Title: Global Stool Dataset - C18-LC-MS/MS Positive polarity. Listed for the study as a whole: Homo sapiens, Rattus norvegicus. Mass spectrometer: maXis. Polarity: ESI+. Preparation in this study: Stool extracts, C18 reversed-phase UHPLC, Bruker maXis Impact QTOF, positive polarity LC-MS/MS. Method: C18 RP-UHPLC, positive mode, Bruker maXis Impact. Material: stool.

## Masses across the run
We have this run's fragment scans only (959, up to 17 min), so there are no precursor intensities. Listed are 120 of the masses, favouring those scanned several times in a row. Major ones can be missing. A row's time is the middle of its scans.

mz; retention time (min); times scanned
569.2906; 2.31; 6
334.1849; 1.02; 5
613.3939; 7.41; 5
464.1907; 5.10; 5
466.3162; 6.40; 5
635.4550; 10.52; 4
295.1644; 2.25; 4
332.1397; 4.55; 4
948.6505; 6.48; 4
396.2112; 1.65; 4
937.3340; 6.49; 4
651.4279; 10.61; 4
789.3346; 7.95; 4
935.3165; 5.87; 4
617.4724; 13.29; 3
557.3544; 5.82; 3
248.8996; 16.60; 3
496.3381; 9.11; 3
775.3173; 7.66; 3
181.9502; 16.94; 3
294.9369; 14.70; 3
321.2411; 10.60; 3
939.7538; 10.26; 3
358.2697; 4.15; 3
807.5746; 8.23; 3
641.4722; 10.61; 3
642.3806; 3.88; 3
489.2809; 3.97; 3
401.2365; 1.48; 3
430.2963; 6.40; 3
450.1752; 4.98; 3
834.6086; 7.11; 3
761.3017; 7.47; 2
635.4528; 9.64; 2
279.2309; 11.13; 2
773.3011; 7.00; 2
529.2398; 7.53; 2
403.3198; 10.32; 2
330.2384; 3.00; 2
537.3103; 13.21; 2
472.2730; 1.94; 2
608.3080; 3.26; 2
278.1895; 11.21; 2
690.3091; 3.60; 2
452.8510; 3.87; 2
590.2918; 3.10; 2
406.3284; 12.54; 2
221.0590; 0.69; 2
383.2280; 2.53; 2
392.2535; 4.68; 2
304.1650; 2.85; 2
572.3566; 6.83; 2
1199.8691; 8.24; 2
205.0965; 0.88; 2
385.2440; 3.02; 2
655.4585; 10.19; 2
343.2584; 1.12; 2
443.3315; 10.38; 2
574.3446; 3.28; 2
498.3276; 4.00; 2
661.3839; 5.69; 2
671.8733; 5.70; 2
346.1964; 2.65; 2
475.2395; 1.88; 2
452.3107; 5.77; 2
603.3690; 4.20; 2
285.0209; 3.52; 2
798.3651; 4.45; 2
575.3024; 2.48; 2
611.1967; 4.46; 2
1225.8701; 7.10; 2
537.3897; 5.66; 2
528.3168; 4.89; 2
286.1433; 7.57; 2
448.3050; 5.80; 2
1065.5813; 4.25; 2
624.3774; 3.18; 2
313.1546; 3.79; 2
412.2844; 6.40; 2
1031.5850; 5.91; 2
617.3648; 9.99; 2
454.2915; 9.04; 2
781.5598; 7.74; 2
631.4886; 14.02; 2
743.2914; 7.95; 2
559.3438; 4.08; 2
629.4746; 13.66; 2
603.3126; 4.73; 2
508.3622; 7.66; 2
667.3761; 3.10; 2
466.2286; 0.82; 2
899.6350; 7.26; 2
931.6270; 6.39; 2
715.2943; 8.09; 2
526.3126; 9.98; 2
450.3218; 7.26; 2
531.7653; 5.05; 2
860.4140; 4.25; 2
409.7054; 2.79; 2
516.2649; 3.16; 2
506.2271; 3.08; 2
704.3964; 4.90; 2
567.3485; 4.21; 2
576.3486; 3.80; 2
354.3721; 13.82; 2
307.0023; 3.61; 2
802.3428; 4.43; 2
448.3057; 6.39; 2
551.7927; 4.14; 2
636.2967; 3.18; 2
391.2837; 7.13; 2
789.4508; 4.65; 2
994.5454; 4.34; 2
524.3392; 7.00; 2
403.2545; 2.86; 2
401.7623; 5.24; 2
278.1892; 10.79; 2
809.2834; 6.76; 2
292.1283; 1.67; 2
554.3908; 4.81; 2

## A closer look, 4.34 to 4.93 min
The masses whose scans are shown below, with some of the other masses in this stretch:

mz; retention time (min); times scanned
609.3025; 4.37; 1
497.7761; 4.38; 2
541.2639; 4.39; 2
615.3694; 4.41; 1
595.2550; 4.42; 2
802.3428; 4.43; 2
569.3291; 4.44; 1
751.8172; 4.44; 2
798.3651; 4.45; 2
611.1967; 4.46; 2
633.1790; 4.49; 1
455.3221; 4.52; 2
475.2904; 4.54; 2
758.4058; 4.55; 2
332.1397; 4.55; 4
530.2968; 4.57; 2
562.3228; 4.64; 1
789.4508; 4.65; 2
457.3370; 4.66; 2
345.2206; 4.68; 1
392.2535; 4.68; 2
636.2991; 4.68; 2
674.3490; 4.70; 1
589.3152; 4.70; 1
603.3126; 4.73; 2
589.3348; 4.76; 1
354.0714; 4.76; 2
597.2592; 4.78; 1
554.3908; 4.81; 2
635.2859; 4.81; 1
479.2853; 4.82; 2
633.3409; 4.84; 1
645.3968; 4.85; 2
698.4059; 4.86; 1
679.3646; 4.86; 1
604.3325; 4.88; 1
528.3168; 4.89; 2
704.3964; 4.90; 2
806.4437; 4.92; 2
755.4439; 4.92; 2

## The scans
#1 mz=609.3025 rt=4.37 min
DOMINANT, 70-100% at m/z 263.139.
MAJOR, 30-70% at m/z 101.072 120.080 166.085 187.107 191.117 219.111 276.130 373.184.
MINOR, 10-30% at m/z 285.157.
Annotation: By mass alone: 120.080 C8H10N+, 101.072 C4H9N2O+. Possible markers: 120.080 (phenylalanine immonium). Formula: undetermined. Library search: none.

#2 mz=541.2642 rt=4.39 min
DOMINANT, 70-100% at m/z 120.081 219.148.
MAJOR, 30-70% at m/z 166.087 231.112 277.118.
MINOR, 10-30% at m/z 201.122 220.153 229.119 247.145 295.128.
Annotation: Likely formula C28H36N4O7 ([M+H]+, ion C28H37N4O7+).
Possible structures for C28H36N4O7 [M+H]+ (probability): CC(C)C(NC(=O)C(N)Cc1ccccc1)C(=O)NC(CCC(=O)O)C(=O)NC(Cc1ccccc1)C(=O)O (in silico): 0.17; none of these: 0.83
Peak assignments: 120.081 C8H10N+; 201.122 C9H17N2O3+; 219.148 C13H19N2O+; 229.119 C10H17N2O4+; 231.112 C13H15N2O2+; 247.145 C14H19N2O2+; 277.118 C14H17N2O4+; 295.128 C14H19N2O5+

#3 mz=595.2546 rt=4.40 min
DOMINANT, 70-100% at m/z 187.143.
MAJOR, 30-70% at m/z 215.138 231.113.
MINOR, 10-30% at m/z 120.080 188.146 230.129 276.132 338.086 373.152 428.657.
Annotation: By mass alone: 120.080 C8H10N+. Possible markers: 120.080 (phenylalanine immonium). Formula: undetermined. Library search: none.

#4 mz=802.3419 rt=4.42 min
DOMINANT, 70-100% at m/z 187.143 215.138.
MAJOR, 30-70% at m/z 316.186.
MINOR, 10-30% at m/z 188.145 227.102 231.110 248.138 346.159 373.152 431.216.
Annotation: Formula: undetermined. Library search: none.

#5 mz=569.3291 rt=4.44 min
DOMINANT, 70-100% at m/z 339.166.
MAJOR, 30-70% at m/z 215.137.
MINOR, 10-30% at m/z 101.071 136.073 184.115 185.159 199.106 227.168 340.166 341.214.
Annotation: Likely formula C26H44N6O8 ([M+H]+, ion C26H45N6O8+). This scan alone may not settle the call.
Possible structures for C26H44N6O8 [M+H]+ (probability): CCC(C)C(NC(=O)C(CCC(N)=O)NC(=O)C(NC(=O)C1CCC(=O)N1)C(C)C)C(=O)NC(C(=O)O)C(C)C (in silico): 0.07; CC(C)CC(NC(=O)C(CCC(N)=O)NC(=O)C(NC(=O)C1CCC(=O)N1)C(C)C)C(=O)NC(C(=O)O)C(C)C (in silico): 0.03; none of these: 0.90
Peak assignments: 101.071 C4H9N2O+; 215.137 C10H19N2O3+; 339.166 C15H23N4O5+

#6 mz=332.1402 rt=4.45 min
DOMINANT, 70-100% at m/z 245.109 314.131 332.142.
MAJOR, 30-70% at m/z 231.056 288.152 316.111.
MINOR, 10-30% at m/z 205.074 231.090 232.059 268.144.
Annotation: Likely formula C17H18FN3O3 ([M+H]+, ion C17H19FN3O3+).
Peak assignments: 205.074 C14H9N2+; 231.056 C12H8FN2O2+; 231.090 C16H11N2+; 245.109 C14H14FN2O+ (C3H5NO2 lost); 288.152 C16H19FN3O+ (CO2 lost); 314.131 C17H17FN3O2+ (H2O lost); 332.142 precursor

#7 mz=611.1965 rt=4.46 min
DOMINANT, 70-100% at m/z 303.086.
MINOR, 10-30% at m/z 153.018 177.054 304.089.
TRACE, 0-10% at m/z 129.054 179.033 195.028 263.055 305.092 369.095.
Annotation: [M+H]+ of C28H34O15; a weak lead is Hesperidin, COc1ccc(C2CC(=O)c3c(O)cc(OC4OC(COC5OC(C)C(O)C(O)C5O)C(O)C(O)C4O)cc3O2)cc1O or something close to it.
Peak assignments: 153.018 C7H5O4+; 177.054 C10H9O3+; 195.028 C9H7O5+; 263.055 C13H11O6+; 303.086 C16H15O6+

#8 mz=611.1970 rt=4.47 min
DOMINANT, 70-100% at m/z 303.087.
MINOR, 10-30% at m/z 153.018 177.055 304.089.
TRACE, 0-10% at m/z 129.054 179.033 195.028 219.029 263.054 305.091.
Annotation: [M+H]+ of C28H34O15; a weak lead is Hesperidin, COc1ccc(C2CC(=O)c3c(O)cc(OC4OC(COC5OC(C)C(O)C(O)C5O)C(O)C(O)C4O)cc3O2)cc1O or something close to it.
Peak assignments: 153.018 C7H5O4+; 177.055 C10H9O3+; 195.028 C9H7O5+; 263.054 C13H11O6+; 303.087 C16H15O6+

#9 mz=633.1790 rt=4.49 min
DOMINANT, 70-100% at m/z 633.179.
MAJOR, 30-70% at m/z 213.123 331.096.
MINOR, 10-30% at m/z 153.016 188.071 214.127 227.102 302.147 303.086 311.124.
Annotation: Appears at about the same time as scan 7, and together they fit one molecule, C28H34O15, as [M+H]+ there and [M+Na]+ here. From this scan alone: Formula: undetermined. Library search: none.

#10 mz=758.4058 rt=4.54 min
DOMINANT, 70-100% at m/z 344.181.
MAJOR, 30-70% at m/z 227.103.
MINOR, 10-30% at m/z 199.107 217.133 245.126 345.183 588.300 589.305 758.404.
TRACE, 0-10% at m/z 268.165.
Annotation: Likely formula C37H55N7O10 ([M+H]+, ion C37H56N7O10+).
Possible structures for C37H55N7O10 [M+H]+ (probability): CC(NC(=O)C(N)C(C)C)C(=O)N1CCCC1C(=O)NC(Cc1ccccc1)C(=O)N1CCCC1C(=O)NC(CCC(=O)O)C(=O)NC(C(=O)O)C(C)C (in silico): 0.22; none of these: 0.78
Peak assignments: 199.107 C9H15N2O3+; 217.133 C13H17N2O+; 268.165 C13H22N3O3+; 758.404 precursor

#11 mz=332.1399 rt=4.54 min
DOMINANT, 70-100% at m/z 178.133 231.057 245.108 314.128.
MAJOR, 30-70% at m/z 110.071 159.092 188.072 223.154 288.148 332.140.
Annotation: Likely formula C17H18FN3O3 ([M+H]+, ion C17H19FN3O3+).
Peak assignments: 110.071 C5H8N3+; 178.133 C10H16N3+; 188.072 C8H11FNO3+; 231.057 C12H8FN2O2+; 288.148 C16H19FN3O+ (CO2 lost); 314.128 C17H17FN3O2+ (H2O lost); 332.140 precursor

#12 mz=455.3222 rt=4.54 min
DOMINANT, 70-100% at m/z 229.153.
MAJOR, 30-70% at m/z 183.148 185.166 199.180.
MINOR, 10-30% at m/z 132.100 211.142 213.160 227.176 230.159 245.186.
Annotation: Likely formula C23H42N4O5 ([M+H]+, ion C23H43N4O5+).
Possible structures for C23H42N4O5 [M+H]+ (probability): CC(C)CC(N)C(=O)NC(CC(C)C)C(=O)N1CCCC1C(=O)NC(CC(C)C)C(=O)O: 0.09; CCC(C)C(N)C(=O)NC(C(=O)N1CCCC1C(=O)NC(C(=O)O)C(C)CC)C(C)CC (in silico): 0.07; CCC(C)C(N)C(=O)NC(CC(C)C)C(=O)N1CCCC1C(=O)NC(C(=O)O)C(C)CC (in silico): 0.03; none of these: 0.81
Peak assignments: 183.148 C10H19N2O+; 199.180 C11H23N2O+; 213.160 C11H21N2O2+; 227.176 C12H23N2O2+; 229.153 C11H21N2O3+; 245.186 C12H25N2O3+

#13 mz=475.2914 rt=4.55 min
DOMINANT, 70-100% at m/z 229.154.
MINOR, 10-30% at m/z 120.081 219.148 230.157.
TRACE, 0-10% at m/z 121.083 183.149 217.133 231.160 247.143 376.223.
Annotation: Likely formula C25H38N4O5 ([M+H]+, ion C25H39N4O5+).
Possible structures for C25H38N4O5 [M+H]+ (probability): CCC(C)C(NC(=O)C1CCCN1C(=O)C(Cc1ccccc1)NC(=O)C(N)C(C)C)C(=O)O (in silico): 0.12; CC(C)CC(NC(=O)C1CCCN1C(=O)C(Cc1ccccc1)NC(=O)C(N)C(C)C)C(=O)O (in silico): 0.05; none of these: 0.83
Peak assignments: 120.081 C8H10N+; 183.149 C10H19N2O+; 219.148 C13H19N2O+; 229.154 C11H21N2O3+

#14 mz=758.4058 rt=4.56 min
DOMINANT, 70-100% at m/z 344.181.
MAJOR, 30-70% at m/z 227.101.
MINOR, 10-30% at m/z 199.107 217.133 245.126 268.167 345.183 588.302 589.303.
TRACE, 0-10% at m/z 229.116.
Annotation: Likely formula C37H55N7O10 ([M+H]+, ion C37H56N7O10+).
Possible structures for C37H55N7O10 [M+H]+ (probability): CC(NC(=O)C(N)C(C)C)C(=O)N1CCCC1C(=O)NC(Cc1ccccc1)C(=O)N1CCCC1C(=O)NC(CCC(=O)O)C(=O)NC(C(=O)O)C(C)C (in silico): 0.22; none of these: 0.78
Peak assignments: 199.107 C9H15N2O3+; 217.133 C13H17N2O+; 227.101 C10H15N2O4+

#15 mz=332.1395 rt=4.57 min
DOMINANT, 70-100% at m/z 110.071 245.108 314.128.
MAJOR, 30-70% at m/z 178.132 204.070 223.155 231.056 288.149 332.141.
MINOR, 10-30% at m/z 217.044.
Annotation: Likely formula C17H18FN3O3 ([M+H]+, ion C17H19FN3O3+). Class: Quinolines and derivatives.
Peak assignments: 110.071 C5H8N3+; 178.132 C10H16N3+; 204.070 C11H9FN2O+•; 231.056 C12H8FN2O2+; 288.149 C16H19FN3O+ (CO2 lost); 314.128 C17H17FN3O2+ (H2O lost); 332.141 precursor

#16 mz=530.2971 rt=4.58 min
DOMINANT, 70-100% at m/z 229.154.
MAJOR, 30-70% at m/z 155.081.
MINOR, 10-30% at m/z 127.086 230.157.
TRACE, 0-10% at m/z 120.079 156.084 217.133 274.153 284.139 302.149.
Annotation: Likely formula C27H39N5O6 ([M+H]+, ion C27H40N5O6+).
Possible structures for C27H39N5O6 [M+H]+ (probability): CCC(C)C(NC(=O)C1CCCN1C(=O)C(Cc1ccccc1)NC(=O)C1CCCN1C(=O)CN)C(=O)O: 0.49; CC(C)CC(NC(=O)C1CCCN1C(=O)C(Cc1ccccc1)NC(=O)C1CCCN1C(=O)CN)C(=O)O: 0.21; none of these: 0.30
Peak assignments: 120.079 C8H10N+; 127.086 C6H11N2O+; 155.081 C7H11N2O2+; 217.133 C13H17N2O+; 229.154 C11H21N2O3+; 284.139 C16H18N3O2+; 302.149 C16H20N3O3+

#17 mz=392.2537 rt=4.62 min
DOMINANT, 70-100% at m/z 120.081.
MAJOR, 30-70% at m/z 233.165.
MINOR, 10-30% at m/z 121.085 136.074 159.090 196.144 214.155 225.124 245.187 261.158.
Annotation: Likely formula C21H33N3O4 ([M+H]+, ion C21H34N3O4+).
Possible structures for C21H33N3O4 [M+H]+ (probability): Phe-Ile-Ile, CCC(C)C(NC(=O)C(NC(=O)C(N)Cc1ccccc1)C(C)CC)C(=O)O: 0.21; Phe-Leu-Ile, CCC(C)C(NC(=O)C(CC(C)C)NC(=O)C(N)Cc1ccccc1)C(=O)O: 0.15; Phe-Leu-Leu, CC(C)CC(NC(=O)C(CC(C)C)NC(=O)C(N)Cc1ccccc1)C(=O)O: 0.08; Phe-Ile-Leu, CCC(C)C(NC(=O)C(N)Cc1ccccc1)C(=O)NC(CC(C)C)C(=O)O: 0.06; Ile-Phe-Leu, CCC(C)C(N)C(=O)NC(Cc1ccccc1)C(=O)NC(CC(C)C)C(=O)O: 0.04; none of these: 0.46
Peak assignments: 120.081 C8H10N+; 136.074 C8H10NO+; 196.144 C10H18N3O+; 214.155 C10H20N3O2+; 225.124 C11H17N2O3+; 233.165 C14H21N2O+; 245.187 C15H23N3+•; 261.158 C15H21N2O2+

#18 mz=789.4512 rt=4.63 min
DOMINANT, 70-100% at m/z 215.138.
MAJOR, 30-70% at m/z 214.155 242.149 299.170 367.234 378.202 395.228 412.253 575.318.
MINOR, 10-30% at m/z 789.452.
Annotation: Likely formula C38H60N8O10 ([M+H]+, ion C38H61N8O10+).
Peak assignments: 214.155 C10H20N3O2+; 215.138 C10H19N2O3+; 242.149 C11H20N3O3+; 789.452 precursor

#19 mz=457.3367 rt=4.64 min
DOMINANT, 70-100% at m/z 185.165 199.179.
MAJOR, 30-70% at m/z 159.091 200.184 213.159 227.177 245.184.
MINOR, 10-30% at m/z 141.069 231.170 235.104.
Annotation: Likely formula C23H44N4O5 ([M+H]+, ion C23H45N4O5+). This scan alone may not settle the call.
Peak assignments: 141.069 C11H9+; 159.091 C10H11N2+; 185.165 C10H21N2O+; 199.179 C11H23N2O+; 213.159 C11H21N2O2+; 231.170 C11H23N2O3+; 235.104 C7H15N4O5+; 245.184 C12H25N2O3+

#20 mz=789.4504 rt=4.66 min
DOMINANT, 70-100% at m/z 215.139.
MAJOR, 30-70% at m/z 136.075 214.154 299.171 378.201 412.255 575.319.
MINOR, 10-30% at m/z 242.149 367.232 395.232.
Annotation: Likely formula C38H60N8O10 ([M+H]+, ion C38H61N8O10+).
Peak assignments: 136.075 C8H10NO+; 214.154 C10H20N3O2+; 215.139 C10H19N2O3+; 242.149 C11H20N3O3+

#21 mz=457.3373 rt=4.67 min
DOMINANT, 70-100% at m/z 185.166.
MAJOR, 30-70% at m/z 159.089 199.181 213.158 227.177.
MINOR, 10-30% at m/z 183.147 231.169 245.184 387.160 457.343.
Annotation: Likely formula C23H44N4O5 ([M+H]+, ion C23H45N4O5+). This scan alone may not settle the call.
Peak assignments: 199.181 C11H23N2O+; 213.158 C11H21N2O2+; 231.169 C11H23N2O3+; 245.184 C12H25N2O3+

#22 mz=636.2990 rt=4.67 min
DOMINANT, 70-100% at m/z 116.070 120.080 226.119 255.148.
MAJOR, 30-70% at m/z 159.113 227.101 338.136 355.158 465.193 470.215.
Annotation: By mass alone: 120.080 C8H10N+, 116.070 C5H10NO2+. Possible markers: 120.080 (phenylalanine immonium). Formula: undetermined. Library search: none.

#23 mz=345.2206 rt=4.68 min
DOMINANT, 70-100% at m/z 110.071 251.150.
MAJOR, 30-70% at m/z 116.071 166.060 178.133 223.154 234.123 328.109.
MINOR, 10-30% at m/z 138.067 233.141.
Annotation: Likely magnesium adduct ion: MgC13H34N2O5Na+.

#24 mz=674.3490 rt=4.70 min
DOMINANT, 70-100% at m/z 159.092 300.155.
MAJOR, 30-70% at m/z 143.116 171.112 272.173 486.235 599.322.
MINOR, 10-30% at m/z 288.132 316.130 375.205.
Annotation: Ion formula probably C32H48N7O9+.
Peak assignments: 159.092 C10H11N2+; 171.112 C8H15N2O2+

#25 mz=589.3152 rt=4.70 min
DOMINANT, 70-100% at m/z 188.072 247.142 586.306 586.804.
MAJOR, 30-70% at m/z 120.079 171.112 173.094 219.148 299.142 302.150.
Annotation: Formula: undetermined. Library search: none.

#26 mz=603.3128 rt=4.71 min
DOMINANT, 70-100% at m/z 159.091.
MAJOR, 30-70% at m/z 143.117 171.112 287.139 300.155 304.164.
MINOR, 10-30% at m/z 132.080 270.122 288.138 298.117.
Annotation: Likely formula C29H42N6O8 ([M+H]+, ion C29H43N6O8+).
Peak assignments: 132.080 C9H10N+; 143.117 C7H15N2O+; 159.091 C10H11N2+; 171.112 C8H15N2O2+; 270.122 C15H16N3O2+; 287.139 C16H19N2O3+; 298.117 C16H16N3O3+; 300.155 C13H22N3O5+; 304.164 C16H22N3O3+

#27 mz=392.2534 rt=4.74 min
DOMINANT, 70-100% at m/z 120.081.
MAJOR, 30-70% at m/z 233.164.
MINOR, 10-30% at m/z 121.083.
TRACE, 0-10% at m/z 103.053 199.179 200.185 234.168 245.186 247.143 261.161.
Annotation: [M+H]+ of C21H33N3O4; a weak lead is Phe-Leu-Leu, CC(C)CC(NC(=O)C(CC(C)C)NC(=O)C(N)Cc1ccccc1)C(=O)O or something close to it. Class: Polypeptides.
Possible structures for C21H33N3O4 [M+H]+ (probability): Phe-Leu-Leu, CC(C)CC(NC(=O)C(CC(C)C)NC(=O)C(N)Cc1ccccc1)C(=O)O: 0.34; Phe-Leu-Ile, CCC(C)C(NC(=O)C(CC(C)C)NC(=O)C(N)Cc1ccccc1)C(=O)O: 0.14; Phe-Ile-Leu, CCC(C)C(NC(=O)C(N)Cc1ccccc1)C(=O)NC(CC(C)C)C(=O)O: 0.08; Phe-Ile-Ile, CCC(C)C(NC(=O)C(NC(=O)C(N)Cc1ccccc1)C(C)CC)C(=O)O: 0.05; none of these: 0.39
Peak assignments: 103.053 C8H7+; 120.081 C8H10N+; 199.179 C11H23N2O+; 233.164 C14H21N2O+; 245.186 C12H25N2O3+

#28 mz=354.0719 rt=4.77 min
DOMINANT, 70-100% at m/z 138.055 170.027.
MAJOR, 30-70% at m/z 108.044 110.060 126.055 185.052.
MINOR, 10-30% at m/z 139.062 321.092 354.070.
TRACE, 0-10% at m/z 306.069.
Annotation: [M+H]+ of C15H13F2N3O3S. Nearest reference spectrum 4'-O-Demethyl pantoprazole sulfide, COc1c(CSc2nc3ccc(OC(F)F)cc3[nH]2)[nH]ccc1=O; the fit is partial, so an isomer is as likely.
Peak assignments: 139.062 C7H9NO2+•; 321.092 C15H13F2N3O3+•; 354.070 precursor

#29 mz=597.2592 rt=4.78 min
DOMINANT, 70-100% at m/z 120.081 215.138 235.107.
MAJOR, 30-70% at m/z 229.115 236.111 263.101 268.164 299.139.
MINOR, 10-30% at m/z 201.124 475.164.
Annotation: By mass alone: 120.081 C8H10N+. Possible markers: 120.081 (phenylalanine immonium). Formula: undetermined. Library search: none.

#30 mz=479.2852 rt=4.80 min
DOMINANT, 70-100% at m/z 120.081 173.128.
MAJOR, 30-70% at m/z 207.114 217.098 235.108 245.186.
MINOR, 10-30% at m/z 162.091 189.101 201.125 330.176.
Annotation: By mass alone: 120.081 C8H10N+. Possible markers: 120.081 (phenylalanine immonium). Formula: undetermined. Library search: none.

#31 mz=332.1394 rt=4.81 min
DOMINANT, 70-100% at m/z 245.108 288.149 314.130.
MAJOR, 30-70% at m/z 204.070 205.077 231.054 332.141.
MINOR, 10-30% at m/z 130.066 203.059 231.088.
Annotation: Likely formula C17H18FN3O3 ([M+H]+, ion C17H19FN3O3+). Class: Quinolines and derivatives.
Peak assignments: 130.066 C6H9FNO+; 204.070 C11H9FN2O+•; 231.054 C12H8FN2O2+; 231.088 C13H13NO3+•; 288.149 C16H19FN3O+ (CO2 lost); 314.130 C17H17FN3O2+ (H2O lost); 332.141 precursor

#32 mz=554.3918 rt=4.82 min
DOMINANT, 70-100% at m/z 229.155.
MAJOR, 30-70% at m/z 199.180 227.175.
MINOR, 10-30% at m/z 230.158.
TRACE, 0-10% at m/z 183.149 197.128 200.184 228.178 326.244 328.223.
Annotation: Likely formula C28H51N5O6 ([M+H]+, ion C28H52N5O6+). Class: Polypeptides.
Peak assignments: 199.180 C11H23N2O+; 227.175 C12H23N2O2+; 229.155 C11H21N2O3+; 328.223 C16H30N3O4+

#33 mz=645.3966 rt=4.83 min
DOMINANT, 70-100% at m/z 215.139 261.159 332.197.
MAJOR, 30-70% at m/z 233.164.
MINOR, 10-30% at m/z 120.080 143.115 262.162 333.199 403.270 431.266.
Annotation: By mass alone: 120.080 C8H10N+. Possible markers: 120.080 (phenylalanine immonium). Formula: undetermined. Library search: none.

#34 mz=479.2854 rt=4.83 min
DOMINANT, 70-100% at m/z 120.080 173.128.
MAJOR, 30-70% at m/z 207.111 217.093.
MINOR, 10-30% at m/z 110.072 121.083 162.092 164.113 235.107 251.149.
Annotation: By mass alone: 120.080 C8H10N+. Possible markers: 120.080 (phenylalanine immonium). Formula: undetermined. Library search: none.

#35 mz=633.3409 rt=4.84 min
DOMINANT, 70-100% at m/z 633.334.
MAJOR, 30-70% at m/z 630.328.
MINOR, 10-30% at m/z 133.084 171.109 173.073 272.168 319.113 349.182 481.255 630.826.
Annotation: Formula: undetermined. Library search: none.

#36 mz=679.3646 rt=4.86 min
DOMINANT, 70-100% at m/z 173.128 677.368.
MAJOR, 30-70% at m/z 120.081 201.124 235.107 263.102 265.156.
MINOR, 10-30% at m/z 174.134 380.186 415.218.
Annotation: Ion formula probably C32H51N6O10+.
Peak assignments: 120.081 C8H10N+; 173.128 C8H17N2O2+; 201.124 C9H17N2O3+; 235.107 C12H15N2O3+; 265.156 C14H21N2O3+; 380.186 C23H26NO4+; 415.218 C18H31N4O7+

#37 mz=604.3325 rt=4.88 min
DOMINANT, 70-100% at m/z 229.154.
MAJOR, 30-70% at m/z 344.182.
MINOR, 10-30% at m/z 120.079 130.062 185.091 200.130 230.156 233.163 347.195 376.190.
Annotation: Likely formula C30H45N5O8 ([M+H]+, ion C30H46N5O8+).
Possible structures for C30H45N5O8 [M+H]+ (probability): CCC(C)C(NC(=O)C1CCCN1C(=O)C(CC(=O)O)NC(=O)C(NC(=O)C(N)Cc1ccccc1)C(C)CC)C(=O)O (in silico): 0.12; none of these: 0.88
Peak assignments: 185.091 C8H13N2O3+; 200.130 C13H16N2+•; 229.154 C11H21N2O3+; 344.182 C15H26N3O6+; 347.195 C19H27N2O4+; 376.190 C21H28O6+•

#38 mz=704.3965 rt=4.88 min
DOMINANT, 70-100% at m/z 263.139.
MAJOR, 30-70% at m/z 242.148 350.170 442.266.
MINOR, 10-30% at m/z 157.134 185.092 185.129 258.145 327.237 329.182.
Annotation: Likely formula C34H53N7O9 ([M+H]+, ion C34H54N7O9+).
Peak assignments: 157.134 C8H17N2O+; 185.092 C8H13N2O3+; 185.129 C9H17N2O2+; 263.139 C14H19N2O3+; 327.237 C16H31N4O3+; 329.182 C14H25N4O5+; 442.266 C20H36N5O6+

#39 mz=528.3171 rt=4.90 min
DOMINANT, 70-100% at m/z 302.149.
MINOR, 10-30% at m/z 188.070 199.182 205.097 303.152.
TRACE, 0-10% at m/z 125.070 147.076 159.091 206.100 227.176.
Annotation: Likely formula C28H41N5O5 ([M+H]+, ion C28H42N5O5+).
Peak assignments: 125.070 C6H9N2O+; 159.091 C10H11N2+; 188.070 C11H10NO2+; 205.097 C11H13N2O2+; 227.176 C12H23N2O2+; 302.149 C16H20N3O3+

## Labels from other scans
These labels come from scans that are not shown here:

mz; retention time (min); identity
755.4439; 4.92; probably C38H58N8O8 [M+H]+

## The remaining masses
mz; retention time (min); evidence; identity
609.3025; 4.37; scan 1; not assigned
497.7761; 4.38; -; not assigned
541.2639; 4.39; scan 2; probably C28H36N4O7 [M+H]+
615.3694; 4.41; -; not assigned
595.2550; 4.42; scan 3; not assigned
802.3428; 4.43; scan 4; not assigned
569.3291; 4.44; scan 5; probably C26H44N6O8 [M+H]+
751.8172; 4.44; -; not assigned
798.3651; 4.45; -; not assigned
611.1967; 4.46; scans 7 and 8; tentatively Hesperidin or an isomer, C28H34O15 [M+H]+
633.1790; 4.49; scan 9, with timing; probably [M+Na]+ of the molecule that gives 611.1967 (tentatively Hesperidin or an isomer)
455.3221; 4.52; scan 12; probably C23H42N4O5 [M+H]+
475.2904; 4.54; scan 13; probably C25H38N4O5 [M+H]+
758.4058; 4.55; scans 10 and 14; probably C37H55N7O10 [M+H]+
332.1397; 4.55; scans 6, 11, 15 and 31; probably C17H18FN3O3 [M+H]+
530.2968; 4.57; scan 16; probably C27H39N5O6 [M+H]+
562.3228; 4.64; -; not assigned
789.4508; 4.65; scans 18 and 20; probably C38H60N8O10 [M+H]+
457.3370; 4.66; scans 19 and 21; probably C23H44N4O5 [M+H]+
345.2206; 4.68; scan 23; probably a magnesium adduct ion
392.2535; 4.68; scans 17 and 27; tentatively Phe-Leu-Leu or an isomer, C21H33N3O4 [M+H]+
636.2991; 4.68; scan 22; not assigned
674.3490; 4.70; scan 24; tentatively C32H48N7O9+
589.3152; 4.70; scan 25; not assigned
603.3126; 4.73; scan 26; probably C29H42N6O8 [M+H]+
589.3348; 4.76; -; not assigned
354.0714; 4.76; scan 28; tentatively 4'-O-Demethyl pantoprazole sulfide or an isomer, C15H13F2N3O3S [M+H]+
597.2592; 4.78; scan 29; not assigned
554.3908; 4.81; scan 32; probably C28H51N5O6 [M+H]+
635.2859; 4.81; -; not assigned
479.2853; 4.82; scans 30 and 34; not assigned
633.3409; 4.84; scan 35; not assigned
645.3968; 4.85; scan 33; not assigned
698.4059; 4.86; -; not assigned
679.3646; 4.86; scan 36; tentatively C32H51N6O10+
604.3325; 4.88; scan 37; probably C30H45N5O8 [M+H]+
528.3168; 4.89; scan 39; probably C28H41N5O5 [M+H]+
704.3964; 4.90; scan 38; probably C34H53N7O9 [M+H]+
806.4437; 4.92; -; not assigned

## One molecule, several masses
- At 4.46 min, 2 masses probably come from one molecule, tentatively Hesperidin or an isomer (C28H34O15): 611.1967 [M+H]+ and 633.1790 [M+Na]+.